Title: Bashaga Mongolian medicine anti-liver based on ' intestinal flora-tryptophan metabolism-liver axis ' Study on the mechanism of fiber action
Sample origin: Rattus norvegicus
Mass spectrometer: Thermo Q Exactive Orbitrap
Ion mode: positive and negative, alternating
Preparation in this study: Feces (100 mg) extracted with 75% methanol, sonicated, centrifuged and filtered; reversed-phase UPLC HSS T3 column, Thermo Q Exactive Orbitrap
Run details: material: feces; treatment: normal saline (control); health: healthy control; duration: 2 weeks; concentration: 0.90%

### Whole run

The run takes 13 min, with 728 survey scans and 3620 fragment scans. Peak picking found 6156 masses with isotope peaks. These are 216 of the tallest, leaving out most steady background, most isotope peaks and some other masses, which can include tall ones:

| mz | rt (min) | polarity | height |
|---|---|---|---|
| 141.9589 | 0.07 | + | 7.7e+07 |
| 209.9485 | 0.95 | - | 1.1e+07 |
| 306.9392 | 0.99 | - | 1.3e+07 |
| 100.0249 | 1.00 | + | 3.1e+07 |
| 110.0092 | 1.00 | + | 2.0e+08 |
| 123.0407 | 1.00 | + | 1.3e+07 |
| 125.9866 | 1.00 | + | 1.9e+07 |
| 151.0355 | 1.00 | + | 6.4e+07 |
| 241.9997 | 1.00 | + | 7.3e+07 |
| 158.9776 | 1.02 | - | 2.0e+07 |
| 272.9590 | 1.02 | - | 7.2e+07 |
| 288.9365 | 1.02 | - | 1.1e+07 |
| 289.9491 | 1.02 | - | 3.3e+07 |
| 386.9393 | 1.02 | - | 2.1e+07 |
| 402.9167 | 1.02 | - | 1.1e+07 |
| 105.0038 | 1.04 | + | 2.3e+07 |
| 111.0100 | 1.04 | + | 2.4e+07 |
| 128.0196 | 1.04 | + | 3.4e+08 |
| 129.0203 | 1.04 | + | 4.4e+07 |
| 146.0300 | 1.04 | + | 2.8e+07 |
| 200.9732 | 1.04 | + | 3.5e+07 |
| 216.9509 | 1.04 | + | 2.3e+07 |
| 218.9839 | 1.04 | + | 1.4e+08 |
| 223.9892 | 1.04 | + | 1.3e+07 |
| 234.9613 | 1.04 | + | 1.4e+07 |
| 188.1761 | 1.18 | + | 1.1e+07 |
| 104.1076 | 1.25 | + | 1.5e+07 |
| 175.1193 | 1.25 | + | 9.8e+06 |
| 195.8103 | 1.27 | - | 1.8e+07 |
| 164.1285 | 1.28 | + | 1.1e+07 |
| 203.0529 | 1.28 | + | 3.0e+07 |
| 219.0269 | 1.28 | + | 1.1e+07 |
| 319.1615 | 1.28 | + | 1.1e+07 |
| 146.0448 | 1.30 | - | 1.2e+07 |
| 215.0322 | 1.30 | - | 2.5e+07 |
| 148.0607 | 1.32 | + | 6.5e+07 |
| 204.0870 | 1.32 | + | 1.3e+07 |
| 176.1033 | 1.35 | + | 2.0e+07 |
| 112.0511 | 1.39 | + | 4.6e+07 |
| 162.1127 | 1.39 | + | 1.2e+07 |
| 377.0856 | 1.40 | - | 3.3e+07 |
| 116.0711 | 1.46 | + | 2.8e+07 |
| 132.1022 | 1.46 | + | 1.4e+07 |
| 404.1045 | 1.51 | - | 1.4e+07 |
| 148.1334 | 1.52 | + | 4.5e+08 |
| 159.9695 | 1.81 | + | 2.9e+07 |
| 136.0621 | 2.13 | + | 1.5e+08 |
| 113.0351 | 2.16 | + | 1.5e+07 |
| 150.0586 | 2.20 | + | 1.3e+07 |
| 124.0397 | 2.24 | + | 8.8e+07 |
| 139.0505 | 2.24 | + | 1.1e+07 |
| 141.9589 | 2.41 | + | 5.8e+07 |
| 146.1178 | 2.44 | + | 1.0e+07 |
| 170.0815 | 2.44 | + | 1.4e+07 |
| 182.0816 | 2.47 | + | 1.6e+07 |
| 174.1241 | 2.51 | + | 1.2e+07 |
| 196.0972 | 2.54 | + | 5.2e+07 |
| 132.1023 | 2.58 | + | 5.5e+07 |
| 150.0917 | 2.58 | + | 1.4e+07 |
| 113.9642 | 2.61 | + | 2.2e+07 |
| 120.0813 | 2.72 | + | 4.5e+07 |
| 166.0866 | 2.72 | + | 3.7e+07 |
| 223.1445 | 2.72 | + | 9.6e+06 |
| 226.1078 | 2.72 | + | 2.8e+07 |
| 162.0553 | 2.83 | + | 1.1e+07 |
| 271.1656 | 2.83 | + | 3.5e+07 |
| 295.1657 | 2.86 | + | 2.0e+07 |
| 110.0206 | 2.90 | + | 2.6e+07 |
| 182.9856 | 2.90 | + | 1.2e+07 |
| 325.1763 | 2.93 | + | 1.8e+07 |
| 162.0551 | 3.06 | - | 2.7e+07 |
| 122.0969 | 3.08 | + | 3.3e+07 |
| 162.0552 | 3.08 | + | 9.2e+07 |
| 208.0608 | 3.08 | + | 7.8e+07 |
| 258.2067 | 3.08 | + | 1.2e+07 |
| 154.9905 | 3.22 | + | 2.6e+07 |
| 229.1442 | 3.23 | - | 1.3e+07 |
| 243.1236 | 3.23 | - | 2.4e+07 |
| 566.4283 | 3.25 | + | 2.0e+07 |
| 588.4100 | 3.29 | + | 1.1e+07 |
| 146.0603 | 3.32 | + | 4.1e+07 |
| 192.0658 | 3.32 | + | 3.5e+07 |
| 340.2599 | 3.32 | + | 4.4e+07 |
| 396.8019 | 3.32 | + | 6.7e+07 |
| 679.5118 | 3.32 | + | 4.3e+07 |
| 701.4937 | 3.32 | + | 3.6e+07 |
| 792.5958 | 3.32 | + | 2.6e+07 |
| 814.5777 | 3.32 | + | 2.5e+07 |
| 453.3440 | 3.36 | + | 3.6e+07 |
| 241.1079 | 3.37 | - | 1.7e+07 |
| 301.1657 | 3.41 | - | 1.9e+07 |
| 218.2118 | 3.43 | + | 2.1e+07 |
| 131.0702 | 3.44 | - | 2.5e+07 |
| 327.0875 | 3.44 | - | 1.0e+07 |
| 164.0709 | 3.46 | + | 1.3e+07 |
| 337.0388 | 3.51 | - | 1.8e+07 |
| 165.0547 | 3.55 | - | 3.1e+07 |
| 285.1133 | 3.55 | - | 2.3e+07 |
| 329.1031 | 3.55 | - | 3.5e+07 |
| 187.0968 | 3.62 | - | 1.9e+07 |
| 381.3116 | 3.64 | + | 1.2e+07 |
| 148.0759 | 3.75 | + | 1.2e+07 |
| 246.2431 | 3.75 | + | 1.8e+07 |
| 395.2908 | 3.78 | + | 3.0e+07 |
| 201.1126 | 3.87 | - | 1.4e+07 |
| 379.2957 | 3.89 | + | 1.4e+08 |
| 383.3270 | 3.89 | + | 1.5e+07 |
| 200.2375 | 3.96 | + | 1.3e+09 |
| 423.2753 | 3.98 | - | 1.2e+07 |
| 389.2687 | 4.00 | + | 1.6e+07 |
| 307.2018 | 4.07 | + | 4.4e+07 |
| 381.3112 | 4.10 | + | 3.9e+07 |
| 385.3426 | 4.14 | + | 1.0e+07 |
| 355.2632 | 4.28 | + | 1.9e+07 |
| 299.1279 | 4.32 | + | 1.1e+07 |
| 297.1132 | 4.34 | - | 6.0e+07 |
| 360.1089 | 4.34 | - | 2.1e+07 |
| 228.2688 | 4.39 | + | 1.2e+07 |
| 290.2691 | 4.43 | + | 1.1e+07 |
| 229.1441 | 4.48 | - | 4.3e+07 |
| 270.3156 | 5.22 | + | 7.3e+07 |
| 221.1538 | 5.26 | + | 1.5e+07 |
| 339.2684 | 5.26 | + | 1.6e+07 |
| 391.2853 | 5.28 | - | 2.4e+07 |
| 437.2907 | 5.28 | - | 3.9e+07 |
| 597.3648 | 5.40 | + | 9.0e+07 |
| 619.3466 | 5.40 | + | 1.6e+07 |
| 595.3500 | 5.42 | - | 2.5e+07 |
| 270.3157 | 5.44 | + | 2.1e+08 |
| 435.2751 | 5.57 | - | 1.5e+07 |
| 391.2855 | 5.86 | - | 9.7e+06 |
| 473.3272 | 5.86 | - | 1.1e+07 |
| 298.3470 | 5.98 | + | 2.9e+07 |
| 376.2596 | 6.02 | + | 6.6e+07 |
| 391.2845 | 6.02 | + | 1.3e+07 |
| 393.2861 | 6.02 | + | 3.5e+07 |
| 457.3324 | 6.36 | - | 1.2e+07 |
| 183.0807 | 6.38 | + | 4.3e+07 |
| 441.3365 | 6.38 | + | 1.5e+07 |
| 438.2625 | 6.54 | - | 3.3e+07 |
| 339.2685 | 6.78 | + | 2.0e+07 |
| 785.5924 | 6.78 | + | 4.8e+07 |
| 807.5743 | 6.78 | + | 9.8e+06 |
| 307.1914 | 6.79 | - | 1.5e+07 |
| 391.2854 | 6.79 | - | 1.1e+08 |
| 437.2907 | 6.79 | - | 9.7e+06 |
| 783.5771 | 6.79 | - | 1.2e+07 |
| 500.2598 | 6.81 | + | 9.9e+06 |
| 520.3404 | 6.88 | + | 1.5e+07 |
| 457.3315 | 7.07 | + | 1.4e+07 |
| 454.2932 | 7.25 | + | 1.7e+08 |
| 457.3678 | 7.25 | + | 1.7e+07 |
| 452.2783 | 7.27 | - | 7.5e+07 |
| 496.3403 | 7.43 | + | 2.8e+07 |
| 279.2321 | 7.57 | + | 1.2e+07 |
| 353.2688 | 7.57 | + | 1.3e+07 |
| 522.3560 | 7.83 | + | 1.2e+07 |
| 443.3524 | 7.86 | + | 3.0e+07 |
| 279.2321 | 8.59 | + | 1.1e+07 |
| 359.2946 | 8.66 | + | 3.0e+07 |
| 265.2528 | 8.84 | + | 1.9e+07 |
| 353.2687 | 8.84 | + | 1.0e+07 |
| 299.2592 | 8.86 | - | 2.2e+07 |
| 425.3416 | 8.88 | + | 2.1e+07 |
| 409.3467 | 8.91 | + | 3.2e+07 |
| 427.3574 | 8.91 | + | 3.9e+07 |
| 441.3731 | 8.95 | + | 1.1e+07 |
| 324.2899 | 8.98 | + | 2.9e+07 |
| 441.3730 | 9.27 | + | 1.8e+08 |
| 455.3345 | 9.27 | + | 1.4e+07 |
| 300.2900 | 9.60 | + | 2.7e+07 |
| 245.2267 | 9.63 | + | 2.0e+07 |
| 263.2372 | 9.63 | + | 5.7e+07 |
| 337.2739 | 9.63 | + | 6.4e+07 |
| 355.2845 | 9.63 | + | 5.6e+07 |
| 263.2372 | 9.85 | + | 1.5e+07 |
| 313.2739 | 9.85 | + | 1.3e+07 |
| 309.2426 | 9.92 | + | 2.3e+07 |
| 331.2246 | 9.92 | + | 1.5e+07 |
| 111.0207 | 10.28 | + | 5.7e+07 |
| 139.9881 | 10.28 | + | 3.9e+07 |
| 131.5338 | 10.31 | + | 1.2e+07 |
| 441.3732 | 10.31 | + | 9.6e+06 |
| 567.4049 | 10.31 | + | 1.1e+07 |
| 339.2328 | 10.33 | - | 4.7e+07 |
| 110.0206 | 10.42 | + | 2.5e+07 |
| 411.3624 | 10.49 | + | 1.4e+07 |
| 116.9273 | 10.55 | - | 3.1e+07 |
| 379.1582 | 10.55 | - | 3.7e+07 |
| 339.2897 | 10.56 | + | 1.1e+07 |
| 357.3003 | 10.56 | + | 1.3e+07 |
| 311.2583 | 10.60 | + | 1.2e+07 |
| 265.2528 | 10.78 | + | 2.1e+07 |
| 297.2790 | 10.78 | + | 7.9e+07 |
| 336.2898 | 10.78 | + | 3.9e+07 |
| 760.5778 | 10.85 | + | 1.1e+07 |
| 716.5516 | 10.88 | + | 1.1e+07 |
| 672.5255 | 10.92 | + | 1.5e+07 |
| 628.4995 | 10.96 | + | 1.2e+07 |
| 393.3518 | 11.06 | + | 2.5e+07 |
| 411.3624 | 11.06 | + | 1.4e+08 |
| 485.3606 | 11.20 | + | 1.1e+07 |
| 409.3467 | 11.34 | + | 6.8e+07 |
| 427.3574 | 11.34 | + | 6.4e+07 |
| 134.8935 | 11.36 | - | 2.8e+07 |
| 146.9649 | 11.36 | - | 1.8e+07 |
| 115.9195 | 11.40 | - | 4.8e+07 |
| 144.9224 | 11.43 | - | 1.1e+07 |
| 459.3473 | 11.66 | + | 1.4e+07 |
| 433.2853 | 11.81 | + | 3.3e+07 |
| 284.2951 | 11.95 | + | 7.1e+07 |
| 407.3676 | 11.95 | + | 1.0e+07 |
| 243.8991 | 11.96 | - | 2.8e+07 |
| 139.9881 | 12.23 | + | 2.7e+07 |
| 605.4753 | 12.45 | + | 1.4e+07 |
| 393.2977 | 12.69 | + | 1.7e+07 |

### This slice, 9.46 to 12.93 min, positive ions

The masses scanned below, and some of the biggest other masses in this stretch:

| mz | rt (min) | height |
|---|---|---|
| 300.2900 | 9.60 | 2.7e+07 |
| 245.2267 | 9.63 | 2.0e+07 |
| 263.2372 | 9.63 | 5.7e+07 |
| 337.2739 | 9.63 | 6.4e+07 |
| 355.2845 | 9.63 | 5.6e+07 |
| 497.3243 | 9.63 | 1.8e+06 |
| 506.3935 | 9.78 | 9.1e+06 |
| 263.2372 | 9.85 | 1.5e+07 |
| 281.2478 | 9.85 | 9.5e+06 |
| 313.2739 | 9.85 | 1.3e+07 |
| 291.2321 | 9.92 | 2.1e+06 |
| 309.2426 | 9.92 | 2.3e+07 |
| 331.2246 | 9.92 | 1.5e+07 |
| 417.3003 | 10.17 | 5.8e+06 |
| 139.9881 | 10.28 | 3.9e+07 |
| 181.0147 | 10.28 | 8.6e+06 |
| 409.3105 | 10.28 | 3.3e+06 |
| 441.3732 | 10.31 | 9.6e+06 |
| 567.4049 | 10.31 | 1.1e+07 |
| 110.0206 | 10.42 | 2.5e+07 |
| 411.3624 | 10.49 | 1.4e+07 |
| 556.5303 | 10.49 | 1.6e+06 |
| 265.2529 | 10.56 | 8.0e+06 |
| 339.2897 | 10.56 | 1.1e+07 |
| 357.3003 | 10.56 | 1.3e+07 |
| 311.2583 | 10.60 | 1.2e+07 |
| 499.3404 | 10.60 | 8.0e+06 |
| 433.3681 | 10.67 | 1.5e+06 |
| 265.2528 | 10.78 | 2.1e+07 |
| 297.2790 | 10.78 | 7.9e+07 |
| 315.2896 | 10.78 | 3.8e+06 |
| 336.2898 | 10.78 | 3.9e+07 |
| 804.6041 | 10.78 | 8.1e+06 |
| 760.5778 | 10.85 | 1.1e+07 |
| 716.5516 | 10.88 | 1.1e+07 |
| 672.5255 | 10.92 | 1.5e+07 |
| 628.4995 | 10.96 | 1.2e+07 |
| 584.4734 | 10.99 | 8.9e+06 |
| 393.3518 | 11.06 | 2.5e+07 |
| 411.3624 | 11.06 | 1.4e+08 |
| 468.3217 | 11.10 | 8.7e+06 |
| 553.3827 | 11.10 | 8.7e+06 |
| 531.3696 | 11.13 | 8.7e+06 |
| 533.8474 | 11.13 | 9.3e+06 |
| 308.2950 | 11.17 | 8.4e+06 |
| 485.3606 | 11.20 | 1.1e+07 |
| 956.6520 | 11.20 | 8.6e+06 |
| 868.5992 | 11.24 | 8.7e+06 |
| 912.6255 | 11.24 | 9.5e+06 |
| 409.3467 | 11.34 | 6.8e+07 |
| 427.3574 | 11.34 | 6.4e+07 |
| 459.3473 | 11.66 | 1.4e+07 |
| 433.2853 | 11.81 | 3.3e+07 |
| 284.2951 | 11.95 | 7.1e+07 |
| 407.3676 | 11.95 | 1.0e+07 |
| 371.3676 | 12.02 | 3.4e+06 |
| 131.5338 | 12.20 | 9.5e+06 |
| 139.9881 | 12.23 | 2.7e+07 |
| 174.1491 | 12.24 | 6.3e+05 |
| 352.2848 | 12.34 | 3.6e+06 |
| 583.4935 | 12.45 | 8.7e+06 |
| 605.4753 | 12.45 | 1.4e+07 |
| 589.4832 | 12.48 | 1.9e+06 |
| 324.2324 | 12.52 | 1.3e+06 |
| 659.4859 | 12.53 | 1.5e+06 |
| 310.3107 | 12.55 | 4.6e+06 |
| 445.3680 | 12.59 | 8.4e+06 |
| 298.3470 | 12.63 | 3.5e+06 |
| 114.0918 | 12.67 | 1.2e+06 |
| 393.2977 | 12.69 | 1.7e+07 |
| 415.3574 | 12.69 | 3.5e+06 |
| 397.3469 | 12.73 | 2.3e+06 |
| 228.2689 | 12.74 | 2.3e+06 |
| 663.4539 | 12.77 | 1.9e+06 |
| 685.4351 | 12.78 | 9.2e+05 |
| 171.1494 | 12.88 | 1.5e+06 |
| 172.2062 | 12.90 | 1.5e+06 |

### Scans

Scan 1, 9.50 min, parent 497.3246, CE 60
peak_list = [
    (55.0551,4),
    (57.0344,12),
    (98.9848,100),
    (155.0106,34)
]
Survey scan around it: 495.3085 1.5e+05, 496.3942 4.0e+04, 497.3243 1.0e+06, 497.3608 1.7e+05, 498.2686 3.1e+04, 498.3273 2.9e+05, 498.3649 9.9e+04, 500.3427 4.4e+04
Lipid LPG O-18:1 (C24H49O8P, [M+H]+); chains and positions are not fixed.

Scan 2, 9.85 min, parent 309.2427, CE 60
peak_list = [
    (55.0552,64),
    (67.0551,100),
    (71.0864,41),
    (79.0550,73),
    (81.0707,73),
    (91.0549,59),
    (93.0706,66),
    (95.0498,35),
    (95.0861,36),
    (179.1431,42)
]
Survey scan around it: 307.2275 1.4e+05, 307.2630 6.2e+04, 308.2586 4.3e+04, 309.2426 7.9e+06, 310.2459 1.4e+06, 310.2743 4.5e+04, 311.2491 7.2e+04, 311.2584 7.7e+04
Fragment formulas: 81.0707 C6H9+, 79.0550 C6H7+, 67.0551 C5H7+. Tentatively the lipid FA 18:3;O methyl ester (C19H32O3, [M+H]+).

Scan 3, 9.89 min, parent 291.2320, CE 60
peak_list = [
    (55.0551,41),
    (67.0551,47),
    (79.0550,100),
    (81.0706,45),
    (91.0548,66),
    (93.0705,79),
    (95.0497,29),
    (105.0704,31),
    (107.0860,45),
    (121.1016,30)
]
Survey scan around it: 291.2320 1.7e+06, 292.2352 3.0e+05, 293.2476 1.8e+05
Comes out with scan 2, and together they fit one molecule, C19H32O3, as [M+H]+ there and [M+H-H2O]+ here. So this ion is probably C19H31O2+.

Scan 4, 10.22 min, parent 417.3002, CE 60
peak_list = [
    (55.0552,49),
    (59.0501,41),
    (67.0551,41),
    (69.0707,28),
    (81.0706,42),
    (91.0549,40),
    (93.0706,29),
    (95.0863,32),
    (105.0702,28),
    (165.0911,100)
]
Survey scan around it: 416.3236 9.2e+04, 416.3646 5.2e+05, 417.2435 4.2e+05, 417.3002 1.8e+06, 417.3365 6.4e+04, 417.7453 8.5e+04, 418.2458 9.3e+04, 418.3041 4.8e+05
Fragment formulas: 165.0911 C10H13O2+, 55.0552 C4H7+. Composition C26H41O4+; not identified further.
Candidates for C26H40O4 [M+H]+, with the chance of each:
8% CC(C)=CCCC(C)=CCOCCOCC1(C)CCc2c(C)c(O)c(C)c(C)c2O1
6% CC(=CCCCCC(C)C(=O)O)CCCC1(C)CCc2c(C)c(O)c(C)c(C)c2O1
86% something else

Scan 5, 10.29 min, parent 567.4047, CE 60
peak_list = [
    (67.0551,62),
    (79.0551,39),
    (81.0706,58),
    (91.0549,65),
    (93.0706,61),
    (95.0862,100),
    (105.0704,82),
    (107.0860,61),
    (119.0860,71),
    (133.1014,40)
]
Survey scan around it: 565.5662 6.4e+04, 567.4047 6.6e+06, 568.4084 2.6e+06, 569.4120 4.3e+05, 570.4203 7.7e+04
Assigned product ions: 119.0860 C9H11+, 105.0704 C8H9+, 95.0862 C7H11+, 93.0706 C7H9+, 91.0549 C7H7+, 67.0551 C5H7+. Tentative composition C36H55O5+.

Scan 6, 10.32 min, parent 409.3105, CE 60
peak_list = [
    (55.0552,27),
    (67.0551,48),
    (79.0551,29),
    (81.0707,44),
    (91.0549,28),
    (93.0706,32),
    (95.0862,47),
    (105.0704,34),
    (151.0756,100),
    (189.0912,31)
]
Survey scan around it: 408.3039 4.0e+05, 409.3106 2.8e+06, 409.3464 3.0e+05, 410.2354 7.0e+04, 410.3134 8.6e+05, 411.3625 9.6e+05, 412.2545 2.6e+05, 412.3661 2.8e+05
Composition C28H41O2+; not identified further. Likely class: Prenol lipids.

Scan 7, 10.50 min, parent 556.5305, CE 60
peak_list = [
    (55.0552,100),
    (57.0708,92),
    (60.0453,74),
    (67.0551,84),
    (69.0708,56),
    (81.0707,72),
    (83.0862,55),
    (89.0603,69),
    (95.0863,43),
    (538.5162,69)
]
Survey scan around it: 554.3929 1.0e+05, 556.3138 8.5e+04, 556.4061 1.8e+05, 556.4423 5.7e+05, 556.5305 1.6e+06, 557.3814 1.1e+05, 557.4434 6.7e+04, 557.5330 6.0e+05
Peaks explained: 57.0708 C4H9+, 55.0552 C4H7+. Tentatively the lipid Cer 34:0;O3 (C34H69NO4, [M+H]+).

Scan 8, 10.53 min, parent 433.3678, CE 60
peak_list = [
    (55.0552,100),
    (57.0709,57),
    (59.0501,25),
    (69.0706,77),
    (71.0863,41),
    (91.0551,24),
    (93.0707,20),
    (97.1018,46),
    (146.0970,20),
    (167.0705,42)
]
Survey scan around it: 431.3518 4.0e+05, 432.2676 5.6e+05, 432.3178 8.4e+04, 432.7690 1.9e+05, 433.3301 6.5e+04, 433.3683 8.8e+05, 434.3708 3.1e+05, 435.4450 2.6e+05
Tentative composition C28H49O3+.

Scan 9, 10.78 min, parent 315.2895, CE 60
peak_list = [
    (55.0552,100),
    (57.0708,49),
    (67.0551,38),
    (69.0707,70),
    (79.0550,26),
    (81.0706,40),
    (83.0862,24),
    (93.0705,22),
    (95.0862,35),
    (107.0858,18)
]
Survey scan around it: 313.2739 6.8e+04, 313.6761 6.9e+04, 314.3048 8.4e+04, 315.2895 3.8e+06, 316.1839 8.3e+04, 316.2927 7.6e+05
Assigned product ions: 69.0707 C5H9+, 57.0708 C4H9+, 55.0552 C4H7+. Ion C19H39O3+, likely [M+H]+ of C19H38O3; structure open. Likely class: Fatty Acyls.
Candidates for C19H38O3 [M+H]+, with the chance of each:
5% methyl (9R)-9-hydroxyoctadecanoate, CCCCCCCCCC(O)CCCCCCCC(=O)OC
4% methyl 11-hydroxyoctadecanoate, CCCCCCCC(O)CCCCCCCCCC(=O)OC
4% methyl 10-hydroxyoctadecanoate, CCCCCCCCC(O)CCCCCCCCC(=O)OC
4% methyl 8-hydroxyoctadecanoate, CCCCCCCCCCC(O)CCCCCCC(=O)OC
83% something else

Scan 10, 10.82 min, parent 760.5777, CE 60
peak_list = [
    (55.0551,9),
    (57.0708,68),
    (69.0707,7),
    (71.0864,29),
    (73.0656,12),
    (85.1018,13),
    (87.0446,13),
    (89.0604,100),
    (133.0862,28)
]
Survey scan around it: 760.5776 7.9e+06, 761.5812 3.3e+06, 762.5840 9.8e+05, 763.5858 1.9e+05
Ion C38H82NO13+, likely [M+NH4]+ of C38H78O13; structure open. Likely class: Organooxygen compounds.
Candidates for C38H78O13 [M+NH4]+, with the chance of each:
46% CCCCCCCCCCCCCCOCCOCCOCCOCCOCCOCCOCCOCCOCCOCCOCCOCCO
4% CCCCCCCCCCCCOCCOCCOCCOCCOCCOCCOCCOCCOCCOCCOCCOCCOCC
50% something else

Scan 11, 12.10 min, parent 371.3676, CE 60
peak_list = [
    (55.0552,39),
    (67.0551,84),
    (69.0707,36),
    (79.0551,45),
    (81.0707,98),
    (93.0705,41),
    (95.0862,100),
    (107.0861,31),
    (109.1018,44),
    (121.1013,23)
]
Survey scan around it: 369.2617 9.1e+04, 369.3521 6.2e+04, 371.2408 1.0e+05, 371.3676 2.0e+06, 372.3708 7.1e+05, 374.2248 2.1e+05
Composition C27H47+; not identified further.

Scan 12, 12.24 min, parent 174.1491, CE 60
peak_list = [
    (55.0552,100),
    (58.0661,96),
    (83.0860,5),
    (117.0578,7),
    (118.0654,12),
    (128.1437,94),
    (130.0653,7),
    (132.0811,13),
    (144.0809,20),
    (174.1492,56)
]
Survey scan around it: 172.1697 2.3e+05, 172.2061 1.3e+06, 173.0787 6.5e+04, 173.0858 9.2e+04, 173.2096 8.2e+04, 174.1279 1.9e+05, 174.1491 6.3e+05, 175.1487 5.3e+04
Assigned product ions: 128.1437 C8H18N+, 58.0661 C3H8N+, 55.0552 C4H7+. Ion C9H20NO2+, likely [M+H]+ of C9H19NO2; structure open. Likely class: Carboxylic acids and derivatives.

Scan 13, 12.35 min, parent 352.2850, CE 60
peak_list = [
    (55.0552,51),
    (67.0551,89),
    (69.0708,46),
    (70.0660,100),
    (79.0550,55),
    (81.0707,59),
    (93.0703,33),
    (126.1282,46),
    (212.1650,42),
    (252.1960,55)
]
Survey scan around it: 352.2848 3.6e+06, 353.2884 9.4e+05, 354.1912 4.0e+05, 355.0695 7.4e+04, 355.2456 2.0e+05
Peaks explained: 81.0707 C6H9+, 79.0550 C6H7+, 70.0660 C4H8N+, 67.0551 C5H7+. Composition C21H38NO3+; not identified further.

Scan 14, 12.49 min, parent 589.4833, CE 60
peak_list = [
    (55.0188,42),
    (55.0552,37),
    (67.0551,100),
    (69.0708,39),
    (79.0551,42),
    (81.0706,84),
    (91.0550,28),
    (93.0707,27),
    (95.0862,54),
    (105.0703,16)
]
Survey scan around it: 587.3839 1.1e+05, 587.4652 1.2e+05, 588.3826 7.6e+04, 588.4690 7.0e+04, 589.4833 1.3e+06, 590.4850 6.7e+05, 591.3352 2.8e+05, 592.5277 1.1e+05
Assigned ions: 81.0706 C6H9+, 67.0551 C5H7+. Tentative composition C37H65O5+.
Candidates for C37H64O5 [M+H]+, with the chance of each:
11% CCCCCCCCCCC1OC1CCC1OC1CCC1OC1CCCCCCCCCCCCC1=CC(C)OC1=O
89% something else

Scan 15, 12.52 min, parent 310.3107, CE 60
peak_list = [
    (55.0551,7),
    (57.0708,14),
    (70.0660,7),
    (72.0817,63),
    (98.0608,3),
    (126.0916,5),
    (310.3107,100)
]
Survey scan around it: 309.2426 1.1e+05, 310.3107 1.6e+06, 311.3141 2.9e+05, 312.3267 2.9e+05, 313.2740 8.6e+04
Likely 1-Hexadecanoylpyrrolidine, CCCCCCCCCCCCCCCC(=O)N1CCCC1 or a close isomer (C20H39NO, [M+H]+). Likely class: Pyrrolidines.

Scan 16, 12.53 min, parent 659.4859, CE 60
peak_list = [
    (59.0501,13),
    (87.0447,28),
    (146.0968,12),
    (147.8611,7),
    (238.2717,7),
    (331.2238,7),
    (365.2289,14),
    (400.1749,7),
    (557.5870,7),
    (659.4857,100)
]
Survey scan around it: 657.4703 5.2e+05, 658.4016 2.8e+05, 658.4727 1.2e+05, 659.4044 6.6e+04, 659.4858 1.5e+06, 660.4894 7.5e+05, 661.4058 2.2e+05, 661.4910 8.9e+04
By mass alone: 146.0968 C10H12N+, 87.0447 C4H7O2+.

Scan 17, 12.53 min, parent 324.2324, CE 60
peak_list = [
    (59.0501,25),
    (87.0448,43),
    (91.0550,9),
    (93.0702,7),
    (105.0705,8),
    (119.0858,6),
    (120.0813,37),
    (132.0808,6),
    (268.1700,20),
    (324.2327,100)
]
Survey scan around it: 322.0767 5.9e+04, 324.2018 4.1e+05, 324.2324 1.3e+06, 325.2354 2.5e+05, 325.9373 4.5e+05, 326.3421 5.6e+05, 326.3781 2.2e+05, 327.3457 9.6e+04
Mass differences fit C4H8 to 268.1700. By mass alone: 120.0813 C8H10N+, 105.0705 C8H9+, 93.0702 C7H9+, 91.0550 C7H7+, 87.0448 C4H7O2+.

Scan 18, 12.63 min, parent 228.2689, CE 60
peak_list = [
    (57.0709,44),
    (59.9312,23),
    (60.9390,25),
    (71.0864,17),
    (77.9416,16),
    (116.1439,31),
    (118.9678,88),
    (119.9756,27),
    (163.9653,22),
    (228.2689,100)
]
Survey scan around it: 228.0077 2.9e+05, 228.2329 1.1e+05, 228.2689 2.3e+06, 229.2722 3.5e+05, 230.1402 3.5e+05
Tentative composition C15H34N+. Much of the strong signal is not assigned to this ion.

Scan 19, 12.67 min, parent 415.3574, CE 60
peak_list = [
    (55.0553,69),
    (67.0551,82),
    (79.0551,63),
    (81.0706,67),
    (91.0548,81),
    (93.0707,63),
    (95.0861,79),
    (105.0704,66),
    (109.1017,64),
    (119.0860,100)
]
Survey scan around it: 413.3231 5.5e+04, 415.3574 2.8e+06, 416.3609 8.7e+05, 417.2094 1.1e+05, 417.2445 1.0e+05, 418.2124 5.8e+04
Composition C28H47O2+; not identified further.

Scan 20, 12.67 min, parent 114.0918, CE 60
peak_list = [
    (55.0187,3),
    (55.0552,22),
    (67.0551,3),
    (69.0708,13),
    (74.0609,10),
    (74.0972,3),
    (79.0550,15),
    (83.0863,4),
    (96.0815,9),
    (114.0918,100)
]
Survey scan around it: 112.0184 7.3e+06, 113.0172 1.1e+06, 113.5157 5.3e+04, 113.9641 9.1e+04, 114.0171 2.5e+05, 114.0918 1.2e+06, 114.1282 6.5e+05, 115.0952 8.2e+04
Mass differences fit H2O to 96.0815, H2O + NH3 to 79.0550, CH3NO to 69.0708, C3H9N to 55.0187. Fragment formulas: 79.0550 C6H7+, 74.0609 C3H8NO+, 69.0708 C5H9+, 55.0552 C4H7+. Likely Caprolactam, OC1=NCCCCC1 (C6H11NO, [M+H]+).
Candidates for C6H11NO [M+H]+, with the chance of each:
70% Caprolactam, OC1=NCCCCC1
7% Cyclohexanone oxime, ON=C1CCCCC1
23% something else

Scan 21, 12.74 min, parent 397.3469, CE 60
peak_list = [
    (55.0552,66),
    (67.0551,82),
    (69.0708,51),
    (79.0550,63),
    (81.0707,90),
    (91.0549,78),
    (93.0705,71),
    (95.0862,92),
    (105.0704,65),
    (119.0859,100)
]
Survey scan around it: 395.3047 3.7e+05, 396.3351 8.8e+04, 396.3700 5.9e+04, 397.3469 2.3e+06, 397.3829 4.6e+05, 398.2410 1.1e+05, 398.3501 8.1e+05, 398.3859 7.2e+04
Composition C28H45O+; not identified further.
Candidates for C28H44O [M+H]+, with the chance of each:
19% Vitamin D2, C=C1CCC(O)CC1=CC=C1CCCC2(C)C1CCC2C(C)C=CC(C)C(C)C
4% C=C1C(=O)CCCCC1=CC=C1CCCC2(C)C1CCC2C(C)CCCC(C)C
77% something else

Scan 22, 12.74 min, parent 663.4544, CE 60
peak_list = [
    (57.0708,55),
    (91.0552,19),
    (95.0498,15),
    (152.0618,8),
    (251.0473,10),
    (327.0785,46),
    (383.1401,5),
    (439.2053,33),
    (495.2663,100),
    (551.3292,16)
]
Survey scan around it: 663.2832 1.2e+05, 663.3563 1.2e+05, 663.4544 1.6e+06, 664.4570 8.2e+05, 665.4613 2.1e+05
By mass alone: 95.0498 C6H7O+, 91.0552 C7H7+.

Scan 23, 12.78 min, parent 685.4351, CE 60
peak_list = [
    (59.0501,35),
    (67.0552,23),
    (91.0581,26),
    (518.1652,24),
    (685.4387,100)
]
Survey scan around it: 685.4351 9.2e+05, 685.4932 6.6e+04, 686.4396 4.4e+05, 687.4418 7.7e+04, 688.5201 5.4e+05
Ion C42H63NaO4P+, likely [M+Na]+ of C42H63O4P; structure open. Likely class: Organic phosphoric acids and derivatives. This ion alone may not settle the call.

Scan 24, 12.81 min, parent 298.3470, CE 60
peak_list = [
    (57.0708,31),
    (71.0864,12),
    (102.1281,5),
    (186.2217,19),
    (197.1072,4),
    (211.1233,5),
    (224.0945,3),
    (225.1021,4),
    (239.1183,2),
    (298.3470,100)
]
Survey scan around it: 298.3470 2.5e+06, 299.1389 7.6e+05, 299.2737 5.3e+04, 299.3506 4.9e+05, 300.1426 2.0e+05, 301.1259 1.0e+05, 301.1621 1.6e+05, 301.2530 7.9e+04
Tentative composition C20H44N+. The call may need more than this one scan.

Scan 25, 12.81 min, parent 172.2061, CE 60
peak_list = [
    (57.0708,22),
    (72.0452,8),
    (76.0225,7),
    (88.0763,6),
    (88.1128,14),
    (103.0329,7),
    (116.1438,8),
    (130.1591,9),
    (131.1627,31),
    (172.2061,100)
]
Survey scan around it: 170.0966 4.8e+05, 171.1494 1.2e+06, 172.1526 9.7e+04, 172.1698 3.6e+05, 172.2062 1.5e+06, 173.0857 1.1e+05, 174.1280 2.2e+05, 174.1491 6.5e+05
Mass differences fit C3H6 to 130.1591, C4H8 to 116.1438. Ion C11H26N+, likely [M+H]+ of C11H25N; structure open.

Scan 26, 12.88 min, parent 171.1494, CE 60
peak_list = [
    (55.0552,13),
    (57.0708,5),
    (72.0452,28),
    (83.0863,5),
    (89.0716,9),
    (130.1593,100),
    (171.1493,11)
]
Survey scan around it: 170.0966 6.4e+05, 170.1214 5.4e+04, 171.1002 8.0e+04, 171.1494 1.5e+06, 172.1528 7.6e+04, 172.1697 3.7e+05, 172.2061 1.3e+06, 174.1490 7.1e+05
Fragment formulas: 89.0716 C3H9N2O+, 83.0863 C6H11+, 72.0452 C3H6NO+, 57.0708 C4H9+, 55.0552 C4H7+. Tentatively 3-Cyclohexyl-1,1-dimethylurea, CN(C)C(=O)NC1CCCCC1 (C9H18N2O, [M+H]+). Much of the strong signal is not assigned to this ion.

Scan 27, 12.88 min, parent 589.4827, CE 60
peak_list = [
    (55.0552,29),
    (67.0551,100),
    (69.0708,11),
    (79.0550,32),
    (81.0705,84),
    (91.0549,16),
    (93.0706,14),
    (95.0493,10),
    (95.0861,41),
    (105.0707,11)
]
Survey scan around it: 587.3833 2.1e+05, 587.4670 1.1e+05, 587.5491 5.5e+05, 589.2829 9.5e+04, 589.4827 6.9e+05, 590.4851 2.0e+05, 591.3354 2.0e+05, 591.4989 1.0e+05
Assigned product ions: 95.0861 C7H11+, 81.0705 C6H9+, 79.0550 C6H7+, 67.0551 C5H7+. Tentative composition C37H65O5+.
Candidates for C37H64O5 [M+H]+, with the chance of each:
11% CCCCCCCCCCC1OC1CCC1OC1CCC1OC1CCCCCCCCCCCCC1=CC(C)OC1=O
89% something else

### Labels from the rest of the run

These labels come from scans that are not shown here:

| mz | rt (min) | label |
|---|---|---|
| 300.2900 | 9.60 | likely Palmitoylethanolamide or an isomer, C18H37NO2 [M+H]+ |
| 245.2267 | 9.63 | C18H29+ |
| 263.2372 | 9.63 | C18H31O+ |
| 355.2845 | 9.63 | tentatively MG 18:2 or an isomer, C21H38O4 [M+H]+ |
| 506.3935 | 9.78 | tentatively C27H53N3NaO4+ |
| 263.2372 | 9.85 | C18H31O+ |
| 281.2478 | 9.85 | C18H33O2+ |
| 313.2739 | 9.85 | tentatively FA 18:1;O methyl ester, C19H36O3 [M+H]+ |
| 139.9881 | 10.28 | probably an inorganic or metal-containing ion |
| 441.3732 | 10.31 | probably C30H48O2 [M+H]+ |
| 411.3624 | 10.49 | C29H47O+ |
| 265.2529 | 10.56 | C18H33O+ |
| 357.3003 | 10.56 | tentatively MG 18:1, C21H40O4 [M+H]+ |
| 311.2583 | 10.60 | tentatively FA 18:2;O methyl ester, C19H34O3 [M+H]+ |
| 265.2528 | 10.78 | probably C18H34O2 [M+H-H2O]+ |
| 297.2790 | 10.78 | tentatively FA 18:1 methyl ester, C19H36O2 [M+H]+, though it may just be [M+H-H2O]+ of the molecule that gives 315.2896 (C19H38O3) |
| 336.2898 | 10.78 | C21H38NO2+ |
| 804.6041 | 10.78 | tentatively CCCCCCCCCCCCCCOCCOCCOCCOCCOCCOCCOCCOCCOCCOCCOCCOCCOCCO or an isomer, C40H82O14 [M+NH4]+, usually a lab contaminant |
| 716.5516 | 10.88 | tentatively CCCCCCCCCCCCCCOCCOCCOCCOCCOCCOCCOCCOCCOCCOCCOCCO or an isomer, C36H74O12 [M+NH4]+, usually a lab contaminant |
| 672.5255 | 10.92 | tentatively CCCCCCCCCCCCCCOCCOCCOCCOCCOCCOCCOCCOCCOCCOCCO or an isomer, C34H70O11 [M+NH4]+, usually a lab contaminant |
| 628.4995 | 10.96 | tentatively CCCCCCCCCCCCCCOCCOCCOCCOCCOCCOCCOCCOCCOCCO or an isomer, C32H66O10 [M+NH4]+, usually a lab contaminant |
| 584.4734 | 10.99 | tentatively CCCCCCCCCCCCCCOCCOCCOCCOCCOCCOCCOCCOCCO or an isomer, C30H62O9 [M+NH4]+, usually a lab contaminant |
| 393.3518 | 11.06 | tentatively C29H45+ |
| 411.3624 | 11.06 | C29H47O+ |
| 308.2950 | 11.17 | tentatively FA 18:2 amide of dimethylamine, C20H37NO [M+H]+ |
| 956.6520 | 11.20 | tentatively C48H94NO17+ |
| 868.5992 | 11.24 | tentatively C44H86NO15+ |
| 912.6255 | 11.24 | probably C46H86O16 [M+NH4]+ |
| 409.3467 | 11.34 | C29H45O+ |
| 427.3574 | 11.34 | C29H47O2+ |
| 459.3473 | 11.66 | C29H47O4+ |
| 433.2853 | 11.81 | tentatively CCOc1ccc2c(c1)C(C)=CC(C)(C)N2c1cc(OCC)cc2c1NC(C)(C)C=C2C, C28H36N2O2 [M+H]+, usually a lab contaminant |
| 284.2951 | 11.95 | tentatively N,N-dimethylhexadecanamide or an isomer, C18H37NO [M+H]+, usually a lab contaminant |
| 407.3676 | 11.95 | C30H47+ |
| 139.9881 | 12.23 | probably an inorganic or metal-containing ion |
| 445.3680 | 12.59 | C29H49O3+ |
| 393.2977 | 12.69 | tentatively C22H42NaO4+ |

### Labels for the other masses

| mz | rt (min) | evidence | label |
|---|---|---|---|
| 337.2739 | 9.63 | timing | probably [M+H-H2O]+ of the molecule that gives 355.2845 (tentatively MG 18:2 or an isomer) |
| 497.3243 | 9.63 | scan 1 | LPG O-18:1, C24H49O8P [M+H]+ |
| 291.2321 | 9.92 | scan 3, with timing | probably [M+H-H2O]+ of the molecule that gives 309.2426 (tentatively FA 18:3;O methyl ester) |
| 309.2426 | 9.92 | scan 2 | tentatively FA 18:3;O methyl ester, C19H32O3 [M+H]+ |
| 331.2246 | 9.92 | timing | probably [M+Na]+ of the molecule that gives 309.2426 (tentatively FA 18:3;O methyl ester) |
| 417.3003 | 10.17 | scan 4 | C26H41O4+ |
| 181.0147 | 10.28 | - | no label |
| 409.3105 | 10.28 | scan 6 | C28H41O2+ |
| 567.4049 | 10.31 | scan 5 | tentatively C36H55O5+ |
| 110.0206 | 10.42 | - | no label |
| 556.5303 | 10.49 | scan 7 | tentatively Cer 34:0;O3, C34H69NO4 [M+H]+ |
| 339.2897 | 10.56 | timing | probably [M+H-H2O]+ of the molecule that gives 357.3003 (tentatively MG 18:1) |
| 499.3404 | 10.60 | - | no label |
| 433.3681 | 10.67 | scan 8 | tentatively C28H49O3+ |
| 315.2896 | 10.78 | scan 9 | probably C19H38O3 [M+H]+ |
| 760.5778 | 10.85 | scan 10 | probably C38H78O13 [M+NH4]+, in a PEG-type series, so probably a contaminant |
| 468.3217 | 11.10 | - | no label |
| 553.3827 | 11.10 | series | probably an ethoxylated polymer, one of a series 44.026 Da apart in neutral mass |
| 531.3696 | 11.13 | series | probably an ethoxylated polymer, one of a series 44.026 Da apart in neutral mass |
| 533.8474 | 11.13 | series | probably an ethoxylated polymer, one of a series 44.026 Da apart in neutral mass |
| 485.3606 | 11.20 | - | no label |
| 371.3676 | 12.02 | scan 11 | C27H47+ |
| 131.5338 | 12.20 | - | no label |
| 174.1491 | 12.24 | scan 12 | probably C9H19NO2 [M+H]+ |
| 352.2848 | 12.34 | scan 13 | C21H38NO3+ |
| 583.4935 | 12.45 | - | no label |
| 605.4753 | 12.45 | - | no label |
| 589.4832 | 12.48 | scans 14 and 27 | tentatively C37H65O5+ |
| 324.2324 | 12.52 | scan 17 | no label |
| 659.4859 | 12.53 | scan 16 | no label |
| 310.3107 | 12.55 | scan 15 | likely 1-Hexadecanoylpyrrolidine or an isomer, C20H39NO [M+H]+ |
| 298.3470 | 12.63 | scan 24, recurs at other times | tentatively C20H44N+ (perhaps background, or a peak's tail) |
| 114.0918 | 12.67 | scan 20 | likely Caprolactam, C6H11NO [M+H]+, usually a lab contaminant |
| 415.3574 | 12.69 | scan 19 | C28H47O2+ |
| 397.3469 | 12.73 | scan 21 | C28H45O+ |
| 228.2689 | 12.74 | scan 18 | tentatively C15H34N+ (the spectrum may be mixed) |
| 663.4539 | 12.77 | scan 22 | no label |
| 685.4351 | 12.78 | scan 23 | probably C42H63O4P [M+Na]+ |
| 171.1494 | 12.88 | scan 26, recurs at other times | tentatively 3-Cyclohexyl-1,1-dimethylurea, C9H18N2O [M+H]+ (the spectrum may be mixed) (perhaps background, or a peak's tail) |
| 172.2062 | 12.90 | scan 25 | probably C11H25N [M+H]+ |

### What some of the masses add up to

- At 9.63 min, 2 masses probably come from one molecule, tentatively MG 18:2 or an isomer (C21H38O4): 355.2845 [M+H]+ and 337.2739 [M+H-H2O]+.
- At 9.92 min, 3 masses probably come from one molecule, tentatively FA 18:3;O methyl ester (C19H32O3): 309.2426 [M+H]+, 331.2246 [M+Na]+ and 291.2321 [M+H-H2O]+.
- At 10.56 min, 2 masses probably come from one molecule, tentatively MG 18:1 (C21H40O4): 357.3003 [M+H]+ and 339.2897 [M+H-H2O]+.